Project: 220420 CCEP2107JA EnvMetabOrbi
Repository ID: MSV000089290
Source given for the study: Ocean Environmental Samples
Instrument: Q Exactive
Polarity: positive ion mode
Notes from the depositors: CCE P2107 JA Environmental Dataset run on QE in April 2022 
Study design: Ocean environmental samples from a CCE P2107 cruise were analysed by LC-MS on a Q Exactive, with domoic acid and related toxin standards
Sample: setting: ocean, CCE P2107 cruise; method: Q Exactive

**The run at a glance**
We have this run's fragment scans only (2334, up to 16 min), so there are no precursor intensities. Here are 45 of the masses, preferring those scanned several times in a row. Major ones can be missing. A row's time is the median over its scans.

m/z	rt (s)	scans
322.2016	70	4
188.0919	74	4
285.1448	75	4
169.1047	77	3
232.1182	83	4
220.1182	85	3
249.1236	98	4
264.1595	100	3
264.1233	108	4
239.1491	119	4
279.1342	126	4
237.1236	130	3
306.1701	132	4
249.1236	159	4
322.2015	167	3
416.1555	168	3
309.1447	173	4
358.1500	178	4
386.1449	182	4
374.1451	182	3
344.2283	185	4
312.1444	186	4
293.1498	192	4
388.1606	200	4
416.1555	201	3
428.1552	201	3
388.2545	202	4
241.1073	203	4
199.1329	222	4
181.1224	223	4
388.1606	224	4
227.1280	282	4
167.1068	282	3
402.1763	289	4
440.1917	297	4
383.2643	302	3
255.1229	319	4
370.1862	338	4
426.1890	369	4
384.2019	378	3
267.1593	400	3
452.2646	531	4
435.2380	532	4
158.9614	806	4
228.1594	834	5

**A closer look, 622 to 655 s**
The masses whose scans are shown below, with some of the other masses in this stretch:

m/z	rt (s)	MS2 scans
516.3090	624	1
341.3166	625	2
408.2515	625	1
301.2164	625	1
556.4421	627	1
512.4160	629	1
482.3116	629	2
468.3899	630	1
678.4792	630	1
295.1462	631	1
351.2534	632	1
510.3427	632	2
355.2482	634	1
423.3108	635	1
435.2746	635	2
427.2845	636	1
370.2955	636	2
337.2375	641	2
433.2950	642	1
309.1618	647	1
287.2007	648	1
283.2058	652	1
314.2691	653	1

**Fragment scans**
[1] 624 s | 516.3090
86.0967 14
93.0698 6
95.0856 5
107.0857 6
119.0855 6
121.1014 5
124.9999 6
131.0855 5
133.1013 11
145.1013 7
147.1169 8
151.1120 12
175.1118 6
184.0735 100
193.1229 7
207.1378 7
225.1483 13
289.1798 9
lysophosphatidylcholine; LPC 18:4; C26H46NO7P; [M+H]+.
Peak formulas, by exact mass:
  m/z 86.0967 C5H12N+
  m/z 93.0698 C7H9+
  m/z 95.0856 C7H11+
  m/z 107.0857 C8H11+
  m/z 119.0855 C9H11+
  m/z 124.9999 C2H6O4P+
  m/z 147.1169 C11H15+
  m/z 151.1120 C10H15O+
  m/z 175.1118 C12H15O+
  m/z 184.0735 C5H15NO4P+
  m/z 193.1229 C12H17O2+
  m/z 207.1378 C13H19O2+
  m/z 225.1483 C13H21O3+
  m/z 289.1798 C18H25O3+

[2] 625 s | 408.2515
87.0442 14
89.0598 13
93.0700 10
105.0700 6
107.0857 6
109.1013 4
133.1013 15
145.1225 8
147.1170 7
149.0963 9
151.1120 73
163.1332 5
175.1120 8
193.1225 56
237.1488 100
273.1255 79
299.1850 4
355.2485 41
Small ions: 151.1120 C10H15O+, 147.1170 C11H15+, 145.1225 C8H17O2+, 107.0857 C8H11+, 105.0700 C8H9+, 93.0700 C7H9+, 89.0598 C4H9O2+, 87.0442 C4H7O2+. No confident formula. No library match.

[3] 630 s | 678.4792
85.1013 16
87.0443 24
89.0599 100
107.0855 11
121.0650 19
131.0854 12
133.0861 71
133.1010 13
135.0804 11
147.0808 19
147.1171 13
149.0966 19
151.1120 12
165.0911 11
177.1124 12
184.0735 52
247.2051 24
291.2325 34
Small ions: 151.1120 C10H15O+, 147.1171 C11H15+, 135.0804 C9H11O+, 121.0650 C8H9O+, 107.0855 C8H11+, 89.0599 C4H9O2+, 87.0443 C4H7O2+, 85.1013 C6H13+. Often a marker: 89.0599 (polyethylene glycol unit); isomers are possible. No confident formula. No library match.

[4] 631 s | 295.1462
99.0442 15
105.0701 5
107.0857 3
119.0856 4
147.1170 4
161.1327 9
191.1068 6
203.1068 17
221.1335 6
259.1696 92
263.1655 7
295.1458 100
Best ion formula, uncertain: C17H24ClO2+.
Peak formulas, by exact mass:
  m/z 99.0442 C5H7O2+
  m/z 105.0701 C8H9+
  m/z 119.0856 C9H11+
  m/z 147.1170 C11H15+
  m/z 161.1327 C12H17+
  m/z 191.1068 C12H15O2+
  m/z 203.1068 C13H15O2+
  m/z 259.1696 C17H23O2+
  m/z 295.1458 C17H24ClO2+ precursor
Structure candidates for C17H23ClO2 [M+H]+, most likely first:
  15% CC(=CCC1=C(C)C(=O)C(C)=C(C)C1=O)CCCCCl
  5% COc1cc(C)c(C(Cl)C2C3CCCCC32)cc1OC
  5% CC1COc2ccc(C(Cl)C3CCCC3C)cc2OC1
  75% none of these

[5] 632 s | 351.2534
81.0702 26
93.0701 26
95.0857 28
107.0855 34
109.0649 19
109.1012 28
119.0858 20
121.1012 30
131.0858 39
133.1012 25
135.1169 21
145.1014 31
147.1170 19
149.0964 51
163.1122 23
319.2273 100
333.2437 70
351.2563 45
The ion is C21H35O4+.
Peak formulas, by exact mass:
  m/z 81.0702 C6H9+
  m/z 93.0701 C7H9+
  m/z 95.0857 C7H11+
  m/z 107.0855 C8H11+
  m/z 109.0649 C7H9O+
  m/z 109.1012 C8H13+
  m/z 119.0858 C9H11+
  m/z 135.1169 C10H15+
  m/z 147.1170 C11H15+
  m/z 163.1122 C11H15O+
  m/z 319.2273 C20H31O3+
  m/z 333.2437 C21H33O3+
  m/z 351.2563 C21H35O4+ precursor

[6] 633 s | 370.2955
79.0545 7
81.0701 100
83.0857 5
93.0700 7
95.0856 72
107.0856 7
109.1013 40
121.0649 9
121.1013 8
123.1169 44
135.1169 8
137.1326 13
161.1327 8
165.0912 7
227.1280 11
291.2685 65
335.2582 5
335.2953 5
C21H40NO4+; most likely C21H36O4 as [M+NH4]+. No structure assigned.
Peak formulas, by exact mass:
  m/z 79.0545 C6H7+
  m/z 81.0701 C6H9+
  m/z 83.0857 C6H11+
  m/z 93.0700 C7H9+
  m/z 95.0856 C7H11+
  m/z 107.0856 C8H11+
  m/z 109.1013 C8H13+
  m/z 121.0649 C8H9O+
  m/z 123.1169 C9H15+
  m/z 135.1169 C10H15+
  m/z 137.1326 C10H17+
  m/z 161.1327 C12H17+
  m/z 165.0912 C10H13O2+
  m/z 227.1280 C12H19O4+
  m/z 291.2685 C20H35O+
  m/z 335.2582 C21H35O3+

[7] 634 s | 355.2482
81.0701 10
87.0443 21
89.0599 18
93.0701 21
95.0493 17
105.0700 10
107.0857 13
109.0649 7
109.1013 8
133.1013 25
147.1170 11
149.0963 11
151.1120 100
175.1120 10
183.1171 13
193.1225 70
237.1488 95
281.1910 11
C20H35O5+; most likely C20H34O5 as [M+H]+. No structure assigned.
Peak formulas, by exact mass:
  m/z 81.0701 C6H9+
  m/z 87.0443 C4H7O2+
  m/z 93.0701 C7H9+
  m/z 95.0493 C6H7O+
  m/z 105.0700 C8H9+
  m/z 107.0857 C8H11+
  m/z 109.0649 C7H9O+
  m/z 109.1013 C8H13+
  m/z 147.1170 C11H15+
  m/z 151.1120 C10H15O+
  m/z 175.1120 C12H15O+
  m/z 183.1171 C14H15+
  m/z 193.1225 C12H17O2+
  m/z 237.1488 C14H21O3+
Structure candidates for C20H34O5 [M+H]+, most likely first:
  16% CCC=CCC1C(=O)CCC1CC(=O)OCCOCCOCCCC (in silico)
  84% none of these

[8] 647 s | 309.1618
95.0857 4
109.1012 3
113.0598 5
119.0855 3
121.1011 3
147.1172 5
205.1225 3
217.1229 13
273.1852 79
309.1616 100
C18H26ClO2+; most likely C18H25ClO2 as [M+H]+. No structure assigned.
Peak formulas, by exact mass:
  m/z 95.0857 C7H11+
  m/z 113.0598 C6H9O2+
  m/z 147.1172 C11H15+
  m/z 205.1225 C13H17O2+
  m/z 217.1229 C14H17O2+
  m/z 273.1852 C18H25O2+
  m/z 309.1616 C18H26ClO2+ precursor
Structure candidates for C18H25ClO2 [M+H]+, most likely first:
  15% CC1COc2ccc(C(Cl)C3CCCC3(C)C)cc2OC1
  11% Norclostebol, CC12CCC3C4CCC(=O)C(Cl)=C4CCC3C1CCC2O
  9% CC1CCC(C(Cl)c2ccc3c(c2)OCC(C)CO3)CC1
  7% CC1COc2ccc(C(Cl)C3CCCCCC3)cc2OC1
  58% none of these

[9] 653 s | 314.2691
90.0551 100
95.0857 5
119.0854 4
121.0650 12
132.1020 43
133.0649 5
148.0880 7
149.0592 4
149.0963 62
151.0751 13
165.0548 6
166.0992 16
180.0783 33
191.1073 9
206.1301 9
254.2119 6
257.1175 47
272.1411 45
Best ion formula, uncertain: C18H36NO3+. Another ion of the same compound would help confirm this.
Peak formulas, by exact mass:
  m/z 90.0551 C3H8NO2+
  m/z 95.0857 C7H11+
  m/z 119.0854 C9H11+
  m/z 121.0650 C8H9O+
  m/z 132.1020 C6H14NO2+
  m/z 133.0649 C9H9O+
  m/z 151.0751 C9H11O2+
  m/z 166.0992 C10H14O2+•
  m/z 254.2119 C15H28NO2+

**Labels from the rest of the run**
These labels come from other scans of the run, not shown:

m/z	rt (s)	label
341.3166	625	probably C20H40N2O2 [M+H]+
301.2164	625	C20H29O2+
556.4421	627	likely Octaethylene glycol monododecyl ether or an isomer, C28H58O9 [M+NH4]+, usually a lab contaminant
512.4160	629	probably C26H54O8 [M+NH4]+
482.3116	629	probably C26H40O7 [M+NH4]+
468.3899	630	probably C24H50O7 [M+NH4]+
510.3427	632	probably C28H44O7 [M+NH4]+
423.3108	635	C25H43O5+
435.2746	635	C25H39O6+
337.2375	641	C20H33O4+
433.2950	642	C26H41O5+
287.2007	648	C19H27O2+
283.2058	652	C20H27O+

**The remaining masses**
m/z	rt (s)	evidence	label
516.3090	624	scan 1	LPC 18:4, C26H46NO7P [M+H]+
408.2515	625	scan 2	no label
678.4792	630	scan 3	no label
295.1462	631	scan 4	tentatively C17H24ClO2+
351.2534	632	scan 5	C21H35O4+
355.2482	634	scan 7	probably C20H34O5 [M+H]+
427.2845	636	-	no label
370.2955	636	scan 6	probably C21H36O4 [M+NH4]+, in a PEG-type series, so probably a contaminant
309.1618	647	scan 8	probably C18H25ClO2 [M+H]+
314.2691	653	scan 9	tentatively C18H36NO3+